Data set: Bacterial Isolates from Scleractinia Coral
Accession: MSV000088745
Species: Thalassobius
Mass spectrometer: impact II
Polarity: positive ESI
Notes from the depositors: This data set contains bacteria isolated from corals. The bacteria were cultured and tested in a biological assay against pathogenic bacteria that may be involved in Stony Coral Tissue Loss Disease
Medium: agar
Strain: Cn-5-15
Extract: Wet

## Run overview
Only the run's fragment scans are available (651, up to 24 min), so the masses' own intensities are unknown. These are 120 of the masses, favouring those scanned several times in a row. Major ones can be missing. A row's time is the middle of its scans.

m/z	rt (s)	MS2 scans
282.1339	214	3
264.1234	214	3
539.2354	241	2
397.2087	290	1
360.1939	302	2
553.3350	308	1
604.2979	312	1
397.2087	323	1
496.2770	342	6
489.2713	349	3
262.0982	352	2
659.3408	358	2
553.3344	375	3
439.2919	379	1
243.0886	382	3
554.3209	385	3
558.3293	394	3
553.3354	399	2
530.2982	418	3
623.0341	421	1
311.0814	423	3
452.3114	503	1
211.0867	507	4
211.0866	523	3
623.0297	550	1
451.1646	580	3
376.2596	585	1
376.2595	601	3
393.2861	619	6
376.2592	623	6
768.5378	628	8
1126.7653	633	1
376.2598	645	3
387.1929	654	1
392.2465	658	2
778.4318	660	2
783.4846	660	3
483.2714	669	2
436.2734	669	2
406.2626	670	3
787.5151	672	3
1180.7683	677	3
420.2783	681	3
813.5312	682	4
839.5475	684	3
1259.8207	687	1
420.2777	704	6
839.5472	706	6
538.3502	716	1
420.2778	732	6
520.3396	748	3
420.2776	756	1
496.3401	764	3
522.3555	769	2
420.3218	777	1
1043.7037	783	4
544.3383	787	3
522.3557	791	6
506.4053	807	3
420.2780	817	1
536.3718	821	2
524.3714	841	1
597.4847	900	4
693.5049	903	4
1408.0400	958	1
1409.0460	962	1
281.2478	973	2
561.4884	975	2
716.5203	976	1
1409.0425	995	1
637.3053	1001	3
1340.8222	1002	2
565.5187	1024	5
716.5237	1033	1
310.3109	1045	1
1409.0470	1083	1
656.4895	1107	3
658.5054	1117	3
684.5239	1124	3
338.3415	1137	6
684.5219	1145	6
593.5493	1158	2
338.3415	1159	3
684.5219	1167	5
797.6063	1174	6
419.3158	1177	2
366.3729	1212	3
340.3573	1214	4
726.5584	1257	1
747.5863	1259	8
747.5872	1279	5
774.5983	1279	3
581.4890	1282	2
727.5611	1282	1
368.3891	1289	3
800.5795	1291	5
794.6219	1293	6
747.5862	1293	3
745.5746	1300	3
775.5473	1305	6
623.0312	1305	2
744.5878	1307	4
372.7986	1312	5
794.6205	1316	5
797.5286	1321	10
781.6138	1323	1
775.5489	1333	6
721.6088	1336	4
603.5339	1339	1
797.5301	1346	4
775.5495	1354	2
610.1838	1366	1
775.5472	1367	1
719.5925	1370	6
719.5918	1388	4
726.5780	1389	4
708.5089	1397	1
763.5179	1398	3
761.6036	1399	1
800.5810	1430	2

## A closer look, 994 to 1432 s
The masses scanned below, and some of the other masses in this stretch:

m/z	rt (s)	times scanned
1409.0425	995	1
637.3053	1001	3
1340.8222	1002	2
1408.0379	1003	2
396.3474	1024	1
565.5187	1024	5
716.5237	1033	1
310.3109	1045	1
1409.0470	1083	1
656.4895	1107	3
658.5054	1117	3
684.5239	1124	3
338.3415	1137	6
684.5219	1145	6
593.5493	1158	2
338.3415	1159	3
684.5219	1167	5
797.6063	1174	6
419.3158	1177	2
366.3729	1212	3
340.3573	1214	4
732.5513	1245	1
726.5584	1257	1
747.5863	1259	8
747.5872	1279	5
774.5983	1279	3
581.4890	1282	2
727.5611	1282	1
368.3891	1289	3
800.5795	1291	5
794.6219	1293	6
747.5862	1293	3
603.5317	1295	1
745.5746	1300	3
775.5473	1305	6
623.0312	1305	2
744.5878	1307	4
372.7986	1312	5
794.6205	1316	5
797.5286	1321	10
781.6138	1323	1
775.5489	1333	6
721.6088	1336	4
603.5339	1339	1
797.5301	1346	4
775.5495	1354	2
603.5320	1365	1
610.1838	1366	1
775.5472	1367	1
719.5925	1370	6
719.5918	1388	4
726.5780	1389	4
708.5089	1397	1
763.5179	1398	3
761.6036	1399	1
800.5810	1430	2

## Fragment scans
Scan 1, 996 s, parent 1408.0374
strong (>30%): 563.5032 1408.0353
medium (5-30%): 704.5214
Ion formula C76H149N2O16P2+; adduct and structure open. This ion alone may not settle the call. Some main peaks are unassigned, so the spectrum may be mixed.

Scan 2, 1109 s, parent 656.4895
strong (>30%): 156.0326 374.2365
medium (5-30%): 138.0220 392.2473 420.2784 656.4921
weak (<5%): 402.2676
Best ion formula, uncertain: C37H70NO6S+.
Peak formulas, by exact mass:
138.0220 C3H8NO3S+
156.0326 C3H10NO4S+
374.2365 C19H36NO4S+
392.2473 C19H38NO5S+
420.2784 C21H42NO5S+
656.4921 C37H70NO6S+ (precursor)

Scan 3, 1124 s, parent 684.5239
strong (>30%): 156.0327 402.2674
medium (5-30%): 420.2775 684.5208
Ion C39H74NO6S+, likely [M+H]+ of C39H73NO6S; structure open.
Peak formulas, by exact mass:
156.0327 C3H10NO4S+
402.2674 C21H40NO4S+
420.2775 C21H42NO5S+
684.5208 C39H74NO6S+ (precursor)
Candidates for C39H73NO6S [M+H]+, with the chance of each:
CCCCCCCCC=CCCCCCCCC(=O)NC(COC(=O)CCCCCCCC=CCCCCCCCC)CS(=O)(=O)O (in silico) 0.08
CCCCCCCCC=CCCCCCCCC(=O)N(CC(O)CS(=O)(=O)O)C(=O)CCCCCCCC=CCCCCCCCC (in silico) 0.03
other 0.89

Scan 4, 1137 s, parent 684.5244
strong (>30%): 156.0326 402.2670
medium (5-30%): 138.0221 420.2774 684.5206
Ion C39H74NO6S+, likely [M+H]+ of C39H73NO6S; structure open.
Peak formulas, by exact mass:
138.0221 C3H8NO3S+
156.0326 C3H10NO4S+
402.2670 C21H40NO4S+
420.2774 C21H42NO5S+
684.5206 C39H74NO6S+ (precursor)
Candidates for C39H73NO6S [M+H]+, with the chance of each:
CCCCCCCCC=CCCCCCCCC(=O)NC(COC(=O)CCCCCCCC=CCCCCCCCC)CS(=O)(=O)O (in silico) 0.08
CCCCCCCCC=CCCCCCCCC(=O)N(CC(O)CS(=O)(=O)O)C(=O)CCCCCCCC=CCCCCCCCC (in silico) 0.03
other 0.89

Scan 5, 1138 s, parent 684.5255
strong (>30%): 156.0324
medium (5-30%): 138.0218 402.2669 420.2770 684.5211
Ion C39H74NO6S+, likely [M+H]+ of C39H73NO6S; structure open.
Peak formulas, by exact mass:
138.0218 C3H8NO3S+
156.0324 C3H10NO4S+
402.2669 C21H40NO4S+
420.2770 C21H42NO5S+
684.5211 C39H74NO6S+ (precursor)
Candidates for C39H73NO6S [M+H]+, with the chance of each:
CCCCCCCCC=CCCCCCCCC(=O)NC(COC(=O)CCCCCCCC=CCCCCCCCC)CS(=O)(=O)O (in silico) 0.08
CCCCCCCCC=CCCCCCCCC(=O)N(CC(O)CS(=O)(=O)O)C(=O)CCCCCCCC=CCCCCCCCC (in silico) 0.03
other 0.89

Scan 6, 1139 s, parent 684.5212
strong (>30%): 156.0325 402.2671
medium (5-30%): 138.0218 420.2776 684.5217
Ion C39H74NO6S+, likely [M+H]+ of C39H73NO6S; structure open.
Peak formulas, by exact mass:
138.0218 C3H8NO3S+
156.0325 C3H10NO4S+
402.2671 C21H40NO4S+
420.2776 C21H42NO5S+
684.5217 C39H74NO6S+ (precursor)
Candidates for C39H73NO6S [M+H]+, with the chance of each:
CCCCCCCCC=CCCCCCCCC(=O)NC(COC(=O)CCCCCCCC=CCCCCCCCC)CS(=O)(=O)O (in silico) 0.08
CCCCCCCCC=CCCCCCCCC(=O)N(CC(O)CS(=O)(=O)O)C(=O)CCCCCCCC=CCCCCCCCC (in silico) 0.03
other 0.89

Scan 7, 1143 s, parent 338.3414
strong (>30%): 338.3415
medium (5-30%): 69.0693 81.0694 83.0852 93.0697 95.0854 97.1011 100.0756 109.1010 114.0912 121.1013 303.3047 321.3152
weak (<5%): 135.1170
Ion C22H44NO+, likely [M+H]+ of C22H43NO; structure open. Likely class: Fatty Acyls.
Peak formulas, by exact mass:
69.0693 C5H9+
81.0694 C6H9+
83.0852 C6H11+
93.0697 C7H9+
95.0854 C7H11+
97.1011 C7H13+
100.0756 C5H10NO+
109.1010 C8H13+
114.0912 C6H12NO+
121.1013 C9H13+
135.1170 C10H15+
303.3047 C22H39+ (loss of H2O + NH3)
321.3152 C22H41O+ (loss of NH3)
338.3415 C22H44NO+ (precursor)

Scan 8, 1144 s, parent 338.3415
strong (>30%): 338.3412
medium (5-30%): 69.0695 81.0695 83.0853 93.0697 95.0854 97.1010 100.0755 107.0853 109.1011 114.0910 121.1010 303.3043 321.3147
Ion C22H44NO+, likely [M+H]+ of C22H43NO; structure open. Likely class: Fatty Acyls.
Peak formulas, by exact mass:
69.0695 C5H9+
81.0695 C6H9+
83.0853 C6H11+
93.0697 C7H9+
95.0854 C7H11+
97.1010 C7H13+
100.0755 C5H10NO+
107.0853 C8H11+
109.1011 C8H13+
114.0910 C6H12NO+
121.1010 C9H13+
303.3043 C22H39+ (loss of H2O + NH3)
321.3147 C22H41O+ (loss of NH3)
338.3412 C22H44NO+ (precursor)

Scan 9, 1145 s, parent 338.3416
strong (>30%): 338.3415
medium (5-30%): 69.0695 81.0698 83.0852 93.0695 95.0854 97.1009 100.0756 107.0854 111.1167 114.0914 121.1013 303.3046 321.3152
Ion C22H44NO+, likely [M+H]+ of C22H43NO; structure open. Likely class: Fatty Acyls.
Peak formulas, by exact mass:
69.0695 C5H9+
81.0698 C6H9+
83.0852 C6H11+
93.0695 C7H9+
95.0854 C7H11+
97.1009 C7H13+
100.0756 C5H10NO+
107.0854 C8H11+
111.1167 C8H15+
114.0914 C6H12NO+
121.1013 C9H13+
303.3046 C22H39+ (loss of H2O + NH3)
321.3152 C22H41O+ (loss of NH3)
338.3415 C22H44NO+ (precursor)

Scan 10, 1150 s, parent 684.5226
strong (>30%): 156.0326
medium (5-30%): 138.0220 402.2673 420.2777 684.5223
Ion C39H74NO6S+, likely [M+H]+ of C39H73NO6S; structure open.
Peak formulas, by exact mass:
138.0220 C3H8NO3S+
156.0326 C3H10NO4S+
402.2673 C21H40NO4S+
420.2777 C21H42NO5S+
684.5223 C39H74NO6S+ (precursor)
Candidates for C39H73NO6S [M+H]+, with the chance of each:
CCCCCCCCC=CCCCCCCCC(=O)NC(COC(=O)CCCCCCCC=CCCCCCCCC)CS(=O)(=O)O (in silico) 0.08
CCCCCCCCC=CCCCCCCCC(=O)N(CC(O)CS(=O)(=O)O)C(=O)CCCCCCCC=CCCCCCCCC (in silico) 0.03
other 0.89

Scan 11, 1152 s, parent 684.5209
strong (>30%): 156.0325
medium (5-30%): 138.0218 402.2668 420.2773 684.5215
Ion C39H74NO6S+, likely [M+H]+ of C39H73NO6S; structure open.
Peak formulas, by exact mass:
138.0218 C3H8NO3S+
156.0325 C3H10NO4S+
402.2668 C21H40NO4S+
420.2773 C21H42NO5S+
684.5215 C39H74NO6S+ (precursor)
Candidates for C39H73NO6S [M+H]+, with the chance of each:
CCCCCCCCC=CCCCCCCCC(=O)NC(COC(=O)CCCCCCCC=CCCCCCCCC)CS(=O)(=O)O (in silico) 0.08
CCCCCCCCC=CCCCCCCCC(=O)N(CC(O)CS(=O)(=O)O)C(=O)CCCCCCCC=CCCCCCCCC (in silico) 0.03
other 0.89

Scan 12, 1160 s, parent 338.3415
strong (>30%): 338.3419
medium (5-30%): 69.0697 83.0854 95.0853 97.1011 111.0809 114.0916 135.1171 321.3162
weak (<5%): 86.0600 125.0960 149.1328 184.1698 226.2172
A weak lead: FA 22:1 amide, C22H43NO, [M+H]+.
Peak formulas, by exact mass:
69.0697 C5H9+
83.0854 C6H11+
86.0600 C4H8NO+
95.0853 C7H11+
97.1011 C7H13+
111.0809 C7H11O+
114.0916 C6H12NO+
125.0960 C8H13O+
135.1171 C10H15+
149.1328 C11H17+
184.1698 C11H22NO+ (loss of C11H22)
226.2172 C14H28NO+ (loss of C8H16)
321.3162 C22H41O+ (loss of NH3)
338.3419 C22H44NO+ (precursor)

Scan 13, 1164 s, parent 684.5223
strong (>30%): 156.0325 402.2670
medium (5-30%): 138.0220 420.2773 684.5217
Ion C39H74NO6S+, likely [M+H]+ of C39H73NO6S; structure open.
Peak formulas, by exact mass:
138.0220 C3H8NO3S+
156.0325 C3H10NO4S+
402.2670 C21H40NO4S+
420.2773 C21H42NO5S+
684.5217 C39H74NO6S+ (precursor)
Candidates for C39H73NO6S [M+H]+, with the chance of each:
CCCCCCCCC=CCCCCCCCC(=O)NC(COC(=O)CCCCCCCC=CCCCCCCCC)CS(=O)(=O)O (in silico) 0.08
CCCCCCCCC=CCCCCCCCC(=O)N(CC(O)CS(=O)(=O)O)C(=O)CCCCCCCC=CCCCCCCCC (in silico) 0.03
other 0.89

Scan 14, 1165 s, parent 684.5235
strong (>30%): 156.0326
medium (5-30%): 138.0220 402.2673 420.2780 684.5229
Ion C39H74NO6S+, likely [M+H]+ of C39H73NO6S; structure open.
Peak formulas, by exact mass:
138.0220 C3H8NO3S+
156.0326 C3H10NO4S+
402.2673 C21H40NO4S+
420.2780 C21H42NO5S+
684.5229 C39H74NO6S+ (precursor)
Candidates for C39H73NO6S [M+H]+, with the chance of each:
CCCCCCCCC=CCCCCCCCC(=O)NC(COC(=O)CCCCCCCC=CCCCCCCCC)CS(=O)(=O)O (in silico) 0.08
CCCCCCCCC=CCCCCCCCC(=O)N(CC(O)CS(=O)(=O)O)C(=O)CCCCCCCC=CCCCCCCCC (in silico) 0.03
other 0.89

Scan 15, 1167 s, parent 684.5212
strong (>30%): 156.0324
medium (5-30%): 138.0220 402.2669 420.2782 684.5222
Ion C39H74NO6S+, likely [M+H]+ of C39H73NO6S; structure open.
Peak formulas, by exact mass:
138.0220 C3H8NO3S+
156.0324 C3H10NO4S+
402.2669 C21H40NO4S+
420.2782 C21H42NO5S+
684.5222 C39H74NO6S+ (precursor)
Candidates for C39H73NO6S [M+H]+, with the chance of each:
CCCCCCCCC=CCCCCCCCC(=O)NC(COC(=O)CCCCCCCC=CCCCCCCCC)CS(=O)(=O)O (in silico) 0.08
CCCCCCCCC=CCCCCCCCC(=O)N(CC(O)CS(=O)(=O)O)C(=O)CCCCCCCC=CCCCCCCCC (in silico) 0.03
other 0.89

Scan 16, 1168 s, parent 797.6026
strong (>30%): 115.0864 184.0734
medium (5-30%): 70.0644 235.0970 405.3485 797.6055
Small ions: 115.0864 C5H11N2O+, 70.0644 C4H8N+. Formula: undetermined. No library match.

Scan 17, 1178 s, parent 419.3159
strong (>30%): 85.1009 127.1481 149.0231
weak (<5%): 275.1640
Ion C26H43O4+, likely [M+H]+ of C26H42O4; structure open. Likely class: Benzene and substituted derivatives.
Peak formulas, by exact mass:
85.1009 C6H13+
127.1481 C9H19+
149.0231 C8H5O3+

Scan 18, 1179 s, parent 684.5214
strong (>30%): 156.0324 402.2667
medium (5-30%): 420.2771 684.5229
Ion C39H74NO6S+, likely [M+H]+ of C39H73NO6S; structure open.
Peak formulas, by exact mass:
156.0324 C3H10NO4S+
402.2667 C21H40NO4S+
420.2771 C21H42NO5S+
684.5229 C39H74NO6S+ (precursor)
Candidates for C39H73NO6S [M+H]+, with the chance of each:
CCCCCCCCC=CCCCCCCCC(=O)NC(COC(=O)CCCCCCCC=CCCCCCCCC)CS(=O)(=O)O (in silico) 0.08
CCCCCCCCC=CCCCCCCCC(=O)N(CC(O)CS(=O)(=O)O)C(=O)CCCCCCCC=CCCCCCCCC (in silico) 0.03
other 0.89

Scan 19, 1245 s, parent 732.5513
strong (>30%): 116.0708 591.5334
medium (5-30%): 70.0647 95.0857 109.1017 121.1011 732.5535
PE 35:1, C40H78NO8P, [M+H]+; phosphatidylethanolamine by its class-specific fragments.
Peak formulas, by exact mass:
70.0647 C4H8N+
95.0857 C7H11+
109.1017 C8H13+
116.0708 C5H10NO2+
121.1011 C9H13+
591.5334 C38H71O4+ (loss of C2H8NO4P)
732.5535 C40H79NO8P+ (precursor)

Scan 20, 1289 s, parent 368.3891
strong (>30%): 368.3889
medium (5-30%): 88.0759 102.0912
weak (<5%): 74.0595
Ion C24H50NO+, likely [M+H]+ of C24H49NO; structure open. Likely class: Fatty Acyls.
Peak formulas, by exact mass:
74.0595 C3H8NO+
88.0759 C4H10NO+
102.0912 C5H12NO+
368.3889 C24H50NO+ (precursor)
Candidates for C24H49NO [M+H]+, with the chance of each:
tetracosanamide, CCCCCCCCCCCCCCCCCCCCCCCC(N)=O 0.46
other 0.54

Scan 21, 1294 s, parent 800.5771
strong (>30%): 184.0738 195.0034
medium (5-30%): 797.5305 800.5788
Best ion formula, uncertain: C44H83NO9P+.
Peak formulas, by exact mass:
184.0738 C5H15NO4P+
800.5788 C44H83NO9P+ (precursor)

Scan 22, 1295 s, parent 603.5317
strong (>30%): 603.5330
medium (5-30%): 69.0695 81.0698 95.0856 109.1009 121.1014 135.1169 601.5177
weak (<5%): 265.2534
Best ion formula, uncertain: C39H71O4+.
Peak formulas, by exact mass:
69.0695 C5H9+
81.0698 C6H9+
95.0856 C7H11+
109.1009 C8H13+
121.1014 C9H13+
135.1169 C10H15+
265.2534 C18H33O+
603.5330 C39H71O4+ (precursor)

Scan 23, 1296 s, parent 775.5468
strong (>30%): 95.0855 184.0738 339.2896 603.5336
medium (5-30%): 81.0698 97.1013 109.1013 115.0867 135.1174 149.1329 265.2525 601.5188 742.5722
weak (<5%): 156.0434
Small ions: 149.1329 C11H17+, 135.1174 C10H15+, 115.0867 C5H11N2O+, 109.1013 C8H13+, 97.1013 C7H13+, 95.0855 C7H11+, 81.0698 C6H9+. Formula: undetermined. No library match.

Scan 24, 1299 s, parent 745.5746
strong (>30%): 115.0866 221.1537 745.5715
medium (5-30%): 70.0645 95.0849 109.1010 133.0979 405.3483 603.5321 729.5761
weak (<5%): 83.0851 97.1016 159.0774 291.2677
Small ions: 115.0866 C5H11N2O+, 109.1010 C8H13+, 70.0645 C4H8N+. Tentative formulas, best first: C44H77N2O7+ 0.08. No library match.

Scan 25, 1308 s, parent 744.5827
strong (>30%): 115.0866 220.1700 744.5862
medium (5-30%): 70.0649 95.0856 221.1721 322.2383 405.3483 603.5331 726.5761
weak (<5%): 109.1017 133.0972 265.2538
Neutral losses: H2O to 726.5761. Small ions: 115.0866 C5H11N2O+, 95.0856 C7H11+, 70.0649 C4H8N+. Formula: undetermined. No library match.

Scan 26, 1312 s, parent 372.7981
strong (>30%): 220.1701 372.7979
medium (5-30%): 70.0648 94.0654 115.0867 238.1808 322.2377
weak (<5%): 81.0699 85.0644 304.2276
Small ions: 115.0867 C5H11N2O+, 94.0654 C6H8N+, 70.0648 C4H8N+. Formula: undetermined. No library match.

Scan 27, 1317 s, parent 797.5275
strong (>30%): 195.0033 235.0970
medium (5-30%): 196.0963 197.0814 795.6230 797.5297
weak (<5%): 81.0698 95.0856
Best ion formula, uncertain: C42H79NaO10P+.
Peak formulas, by exact mass:
195.0033 C3H9NaO6P+
197.0814 C10H13O4+
235.0970 C13H15O4+
797.5297 C42H79NaO10P+ (precursor)

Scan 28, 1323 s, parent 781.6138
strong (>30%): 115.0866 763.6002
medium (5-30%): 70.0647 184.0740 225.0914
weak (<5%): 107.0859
Neutral losses: H2O to 763.6002. Small ions: 115.0866 C5H11N2O+, 70.0647 C4H8N+. Formula: undetermined. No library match.

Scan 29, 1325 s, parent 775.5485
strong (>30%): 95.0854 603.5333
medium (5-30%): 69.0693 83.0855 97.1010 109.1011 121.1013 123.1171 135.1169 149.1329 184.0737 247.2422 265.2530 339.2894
Best ion formula, uncertain: C42H80O10P+.
Peak formulas, by exact mass:
69.0693 C5H9+
83.0855 C6H11+
95.0854 C7H11+
97.1010 C7H13+
109.1011 C8H13+
121.1013 C9H13+
123.1171 C9H15+
135.1169 C10H15+
149.1329 C11H17+
247.2422 C18H31+
265.2530 C18H33O+
339.2894 C21H39O3+
603.5333 C39H71O4+ (loss of C3H9O6P)

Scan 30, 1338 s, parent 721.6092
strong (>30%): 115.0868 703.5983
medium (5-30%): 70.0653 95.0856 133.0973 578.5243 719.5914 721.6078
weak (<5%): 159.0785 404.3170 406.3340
Ion C43H81N2O6+, likely [M+H]+ of C43H80N2O6; structure open.
Peak formulas, by exact mass:
70.0653 C4H8N+
95.0856 C7H11+
115.0868 C5H11N2O+
133.0973 C5H13N2O2+
404.3170 C25H42NO3+
406.3340 C25H44NO3+
703.5983 C43H79N2O5+ (loss of H2O)
721.6078 C43H81N2O6+ (precursor)

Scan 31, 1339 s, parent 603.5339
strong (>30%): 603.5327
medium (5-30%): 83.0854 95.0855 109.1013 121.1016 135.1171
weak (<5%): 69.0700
Best ion formula, uncertain: C39H71O4+.
Peak formulas, by exact mass:
69.0700 C5H9+
83.0854 C6H11+
95.0855 C7H11+
109.1013 C8H13+
121.1016 C9H13+
135.1171 C10H15+
603.5327 C39H71O4+ (precursor)

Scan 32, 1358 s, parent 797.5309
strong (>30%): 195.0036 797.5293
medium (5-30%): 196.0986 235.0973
Ion C42H79NaO10P+, likely [M+Na]+ of C42H79O10P; structure open. Likely class: Glycerophospholipids.
Peak formulas, by exact mass:
195.0036 C3H9NaO6P+
235.0973 C13H15O4+
797.5293 C42H79NaO10P+ (precursor)

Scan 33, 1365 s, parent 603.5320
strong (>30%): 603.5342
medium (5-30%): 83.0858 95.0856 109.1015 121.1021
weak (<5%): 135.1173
Best ion formula, uncertain: C39H71O4+.
Peak formulas, by exact mass:
83.0858 C6H11+
95.0856 C7H11+
109.1015 C8H13+
121.1021 C9H13+
135.1173 C10H15+
603.5342 C39H71O4+ (precursor)

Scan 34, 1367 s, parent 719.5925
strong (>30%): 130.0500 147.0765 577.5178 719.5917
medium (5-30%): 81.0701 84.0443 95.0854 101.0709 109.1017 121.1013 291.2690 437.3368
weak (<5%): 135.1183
Best ion formula, uncertain: C43H79N2O6+.
Peak formulas, by exact mass:
81.0701 C6H9+
84.0443 C4H6NO+
95.0854 C7H11+
101.0709 C4H9N2O+
109.1017 C8H13+
121.1013 C9H13+
130.0500 C5H8NO3+
147.0765 C5H11N2O3+
291.2690 C20H35O+
437.3368 C25H45N2O4+
719.5917 C43H79N2O6+ (precursor)
Candidates for C43H78N2O6 [M+H]+, with the chance of each:
CCCCCCCCC=CCCCCCCCC(=O)OC(CCCCCCCC=CCCCCCCCC)CC(=O)NC(CCC(N)=O)C(=O)O (in silico) 0.11
CCCCCCCCC=CCCCCCCCC(=O)OC(C=CCCCCCCCC)CCCCCCCCC(=O)NC(CCC(N)=O)C(=O)O (in silico) 0.03
CCCCCCC=CCCCCCCCC(=O)OC(CCCC=CCCCCCCCC)CCCCCCCC(=O)NC(CCC(N)=O)C(=O)O (in silico) 0.03
other 0.83

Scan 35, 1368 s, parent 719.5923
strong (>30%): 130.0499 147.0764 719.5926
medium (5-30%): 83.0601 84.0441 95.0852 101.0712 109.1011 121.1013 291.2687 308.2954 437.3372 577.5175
Best ion formula, uncertain: C43H79N2O6+.
Peak formulas, by exact mass:
83.0601 C4H7N2+
84.0441 C4H6NO+
95.0852 C7H11+
101.0712 C4H9N2O+
109.1011 C8H13+
121.1013 C9H13+
130.0499 C5H8NO3+
147.0764 C5H11N2O3+
291.2687 C20H35O+
308.2954 C20H38NO+
437.3372 C25H45N2O4+
719.5926 C43H79N2O6+ (precursor)
Candidates for C43H78N2O6 [M+H]+, with the chance of each:
CCCCCCCCC=CCCCCCCCC(=O)OC(CCCCCCCC=CCCCCCCCC)CC(=O)NC(CCC(N)=O)C(=O)O (in silico) 0.11
CCCCCCCCC=CCCCCCCCC(=O)OC(C=CCCCCCCCC)CCCCCCCCC(=O)NC(CCC(N)=O)C(=O)O (in silico) 0.03
CCCCCCC=CCCCCCCCC(=O)OC(CCCC=CCCCCCCCC)CCCCCCCC(=O)NC(CCC(N)=O)C(=O)O (in silico) 0.03
other 0.83

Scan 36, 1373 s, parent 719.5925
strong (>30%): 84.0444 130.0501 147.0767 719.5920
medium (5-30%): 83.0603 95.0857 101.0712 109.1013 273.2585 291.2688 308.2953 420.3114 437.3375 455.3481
Best ion formula, uncertain: C43H79N2O6+.
Peak formulas, by exact mass:
83.0603 C4H7N2+
84.0444 C4H6NO+
95.0857 C7H11+
101.0712 C4H9N2O+
109.1013 C8H13+
130.0501 C5H8NO3+
147.0767 C5H11N2O3+
273.2585 C20H33+
291.2688 C20H35O+
308.2953 C20H38NO+
420.3114 C25H42NO4+
437.3375 C25H45N2O4+
455.3481 C25H47N2O5+
719.5920 C43H79N2O6+ (precursor)
Candidates for C43H78N2O6 [M+H]+, with the chance of each:
CCCCCCCCC=CCCCCCCCC(=O)OC(CCCCCCCC=CCCCCCCCC)CC(=O)NC(CCC(N)=O)C(=O)O (in silico) 0.11
CCCCCCCCC=CCCCCCCCC(=O)OC(C=CCCCCCCCC)CCCCCCCCC(=O)NC(CCC(N)=O)C(=O)O (in silico) 0.03
CCCCCCC=CCCCCCCCC(=O)OC(CCCC=CCCCCCCCC)CCCCCCCC(=O)NC(CCC(N)=O)C(=O)O (in silico) 0.03
other 0.83

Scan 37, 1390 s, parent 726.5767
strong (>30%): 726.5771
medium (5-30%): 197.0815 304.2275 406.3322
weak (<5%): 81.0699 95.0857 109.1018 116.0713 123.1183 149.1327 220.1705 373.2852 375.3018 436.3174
Small ions: 149.1327 C11H17+, 116.0713 C5H10NO2+, 109.1018 C8H13+, 95.0857 C7H11+, 81.0699 C6H9+. Tentative formulas, best first: C42H81NO6P+ 0.37. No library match.

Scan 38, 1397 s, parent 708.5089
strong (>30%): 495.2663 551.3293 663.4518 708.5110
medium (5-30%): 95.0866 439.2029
Best ion formula, uncertain: C49H67NNaO+.
Peak formulas, by exact mass:
95.0866 C7H11+
439.2029 C31H28NaO+
495.2663 C35H36NaO+
551.3293 C39H44NaO+ (loss of C10H23N)
663.4518 C47H60NaO+ (loss of C2H7N)
708.5110 C49H67NNaO+ (precursor)

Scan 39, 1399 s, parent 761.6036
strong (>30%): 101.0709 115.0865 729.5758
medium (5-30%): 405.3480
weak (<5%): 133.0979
Neutral losses: CH4O to 729.5758. Small ions: 115.0865 C5H11N2O+, 101.0709 C4H9N2O+. Formula: undetermined. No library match.

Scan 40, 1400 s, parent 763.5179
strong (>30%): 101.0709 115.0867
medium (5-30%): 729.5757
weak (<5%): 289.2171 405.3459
Small ions: 115.0867 C5H11N2O+, 101.0709 C4H9N2O+. Formula: undetermined. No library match.

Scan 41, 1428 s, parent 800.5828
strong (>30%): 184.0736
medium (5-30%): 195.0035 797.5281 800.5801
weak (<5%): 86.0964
Best ion formula, uncertain: C44H83NO9P+.
Peak formulas, by exact mass:
86.0964 C5H12N+
184.0736 C5H15NO4P+
800.5801 C44H83NO9P+ (precursor)

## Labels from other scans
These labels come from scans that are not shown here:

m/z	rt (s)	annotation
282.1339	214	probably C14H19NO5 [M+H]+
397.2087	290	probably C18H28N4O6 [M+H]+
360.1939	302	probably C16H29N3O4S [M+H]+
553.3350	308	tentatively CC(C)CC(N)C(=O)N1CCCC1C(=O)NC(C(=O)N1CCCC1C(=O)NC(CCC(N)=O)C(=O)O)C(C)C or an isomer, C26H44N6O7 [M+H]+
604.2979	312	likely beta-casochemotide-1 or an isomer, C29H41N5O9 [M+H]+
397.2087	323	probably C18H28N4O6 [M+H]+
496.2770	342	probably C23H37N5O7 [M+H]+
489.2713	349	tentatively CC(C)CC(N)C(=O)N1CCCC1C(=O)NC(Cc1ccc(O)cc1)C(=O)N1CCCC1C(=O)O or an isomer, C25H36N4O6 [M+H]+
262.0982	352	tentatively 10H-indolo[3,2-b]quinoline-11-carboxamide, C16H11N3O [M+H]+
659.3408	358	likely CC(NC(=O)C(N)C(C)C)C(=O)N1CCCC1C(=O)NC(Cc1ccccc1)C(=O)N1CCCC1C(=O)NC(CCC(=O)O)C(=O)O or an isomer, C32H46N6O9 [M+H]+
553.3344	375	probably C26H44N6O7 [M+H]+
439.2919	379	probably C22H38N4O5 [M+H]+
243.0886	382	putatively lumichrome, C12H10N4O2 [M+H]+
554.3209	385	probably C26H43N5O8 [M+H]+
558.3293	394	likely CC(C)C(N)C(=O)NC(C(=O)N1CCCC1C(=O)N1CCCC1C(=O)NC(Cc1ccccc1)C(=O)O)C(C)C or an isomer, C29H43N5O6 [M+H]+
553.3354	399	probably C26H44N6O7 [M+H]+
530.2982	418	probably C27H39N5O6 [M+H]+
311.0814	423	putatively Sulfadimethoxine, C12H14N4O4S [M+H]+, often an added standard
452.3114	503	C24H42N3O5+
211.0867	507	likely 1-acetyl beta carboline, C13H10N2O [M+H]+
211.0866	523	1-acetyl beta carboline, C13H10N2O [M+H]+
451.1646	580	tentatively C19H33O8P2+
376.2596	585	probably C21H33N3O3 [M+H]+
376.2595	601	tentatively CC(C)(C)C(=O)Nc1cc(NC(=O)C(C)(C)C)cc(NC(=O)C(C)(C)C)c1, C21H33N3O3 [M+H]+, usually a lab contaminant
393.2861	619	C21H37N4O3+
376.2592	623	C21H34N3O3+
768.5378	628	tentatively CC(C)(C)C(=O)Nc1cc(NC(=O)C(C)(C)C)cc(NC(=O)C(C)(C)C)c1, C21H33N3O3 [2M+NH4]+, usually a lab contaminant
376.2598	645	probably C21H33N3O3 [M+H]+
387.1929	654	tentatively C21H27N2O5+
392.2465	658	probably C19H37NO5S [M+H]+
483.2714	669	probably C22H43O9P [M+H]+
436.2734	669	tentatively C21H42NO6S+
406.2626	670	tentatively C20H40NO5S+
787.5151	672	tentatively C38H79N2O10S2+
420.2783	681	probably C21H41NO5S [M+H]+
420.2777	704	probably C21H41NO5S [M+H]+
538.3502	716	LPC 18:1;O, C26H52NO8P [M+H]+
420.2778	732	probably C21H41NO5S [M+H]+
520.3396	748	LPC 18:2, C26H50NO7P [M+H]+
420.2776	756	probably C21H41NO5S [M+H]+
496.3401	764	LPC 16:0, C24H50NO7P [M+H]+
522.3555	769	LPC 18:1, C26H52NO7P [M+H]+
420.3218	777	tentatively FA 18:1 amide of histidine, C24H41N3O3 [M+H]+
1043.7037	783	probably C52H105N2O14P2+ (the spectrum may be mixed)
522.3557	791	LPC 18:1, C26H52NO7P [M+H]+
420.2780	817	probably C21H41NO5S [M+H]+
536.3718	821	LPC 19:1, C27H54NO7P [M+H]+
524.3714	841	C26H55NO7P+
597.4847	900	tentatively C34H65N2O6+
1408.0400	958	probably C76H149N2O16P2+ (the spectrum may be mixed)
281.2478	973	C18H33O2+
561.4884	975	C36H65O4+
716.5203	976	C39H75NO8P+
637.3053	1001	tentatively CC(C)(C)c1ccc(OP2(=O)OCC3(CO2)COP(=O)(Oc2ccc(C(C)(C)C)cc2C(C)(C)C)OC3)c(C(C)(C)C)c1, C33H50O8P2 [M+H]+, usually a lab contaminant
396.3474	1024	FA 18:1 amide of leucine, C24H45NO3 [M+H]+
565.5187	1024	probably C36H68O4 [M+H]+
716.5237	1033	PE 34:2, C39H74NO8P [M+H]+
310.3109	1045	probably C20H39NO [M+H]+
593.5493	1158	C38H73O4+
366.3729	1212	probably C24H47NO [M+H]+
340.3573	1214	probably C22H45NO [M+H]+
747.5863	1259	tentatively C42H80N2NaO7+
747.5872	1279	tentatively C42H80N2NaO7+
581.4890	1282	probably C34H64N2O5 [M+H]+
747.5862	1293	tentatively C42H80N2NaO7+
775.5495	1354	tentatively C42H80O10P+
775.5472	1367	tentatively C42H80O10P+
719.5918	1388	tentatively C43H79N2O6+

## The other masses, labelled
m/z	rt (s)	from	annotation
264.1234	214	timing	probably [M+H-H2O]+ of the molecule that gives 282.1339 (C14H19NO5)
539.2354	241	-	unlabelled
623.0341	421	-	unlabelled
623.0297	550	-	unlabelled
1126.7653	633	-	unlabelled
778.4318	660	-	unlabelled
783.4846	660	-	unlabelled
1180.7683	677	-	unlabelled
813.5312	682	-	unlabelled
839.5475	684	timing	probably [2M+H]+ of the molecule that gives 420.2783 (C21H41NO5S)
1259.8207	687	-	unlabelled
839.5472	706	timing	probably [2M+H]+ of the molecule that gives 420.2777 (C21H41NO5S)
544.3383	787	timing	probably [M+Na]+ of the molecule that gives 522.3557 (LPC 18:1)
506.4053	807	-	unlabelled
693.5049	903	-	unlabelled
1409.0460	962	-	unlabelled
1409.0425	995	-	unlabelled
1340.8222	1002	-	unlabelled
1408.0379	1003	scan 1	probably C76H149N2O16P2+ (the spectrum may be mixed)
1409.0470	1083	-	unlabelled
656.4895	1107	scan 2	tentatively C37H70NO6S+
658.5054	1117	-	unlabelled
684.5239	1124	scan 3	probably C39H73NO6S [M+H]+
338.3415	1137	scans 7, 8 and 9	probably C22H43NO [M+H]+
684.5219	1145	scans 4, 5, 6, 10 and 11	probably C39H73NO6S [M+H]+
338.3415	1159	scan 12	tentatively FA 22:1 amide, C22H43NO [M+H]+, usually a lab contaminant
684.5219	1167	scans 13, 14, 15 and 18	probably C39H73NO6S [M+H]+
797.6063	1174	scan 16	unlabelled
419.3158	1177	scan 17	probably C26H42O4 [M+H]+
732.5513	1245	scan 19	PE 35:1, C40H78NO8P [M+H]+
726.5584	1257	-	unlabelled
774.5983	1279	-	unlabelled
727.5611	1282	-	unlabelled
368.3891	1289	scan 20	probably C24H49NO [M+H]+
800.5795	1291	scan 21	tentatively C44H83NO9P+
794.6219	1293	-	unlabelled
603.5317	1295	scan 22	tentatively C39H71O4+
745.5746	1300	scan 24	unlabelled
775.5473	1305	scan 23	unlabelled
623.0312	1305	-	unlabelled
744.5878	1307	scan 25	unlabelled
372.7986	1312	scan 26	unlabelled
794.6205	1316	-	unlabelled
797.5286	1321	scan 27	tentatively C42H79NaO10P+
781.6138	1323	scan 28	unlabelled
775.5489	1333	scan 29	tentatively C42H80O10P+
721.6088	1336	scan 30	probably C43H80N2O6 [M+H]+
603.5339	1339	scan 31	tentatively C39H71O4+
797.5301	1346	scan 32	probably C42H79O10P [M+Na]+
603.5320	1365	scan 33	tentatively C39H71O4+
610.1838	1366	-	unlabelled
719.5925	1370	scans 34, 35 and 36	tentatively C43H79N2O6+
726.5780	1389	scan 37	unlabelled
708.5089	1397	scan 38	tentatively C49H67NNaO+
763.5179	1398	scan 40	unlabelled
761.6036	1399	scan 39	unlabelled
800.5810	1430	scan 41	tentatively C44H83NO9P+

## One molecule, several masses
- At 214 s, 2 masses probably come from one molecule, C14H19NO5: 282.1339 [M+H]+ and 264.1234 [M+H-H2O]+.
- At 681 s, 2 masses probably come from one molecule, C21H41NO5S: 420.2783 [M+H]+ and 839.5475 [2M+H]+.
- At 704 s, 2 masses probably come from one molecule, C21H41NO5S: 420.2777 [M+H]+ and 839.5472 [2M+H]+.
- At 791 s, 2 masses probably come from one molecule, LPC 18:1 (C26H52NO7P): 522.3557 [M+H]+ and 544.3383 [M+Na]+.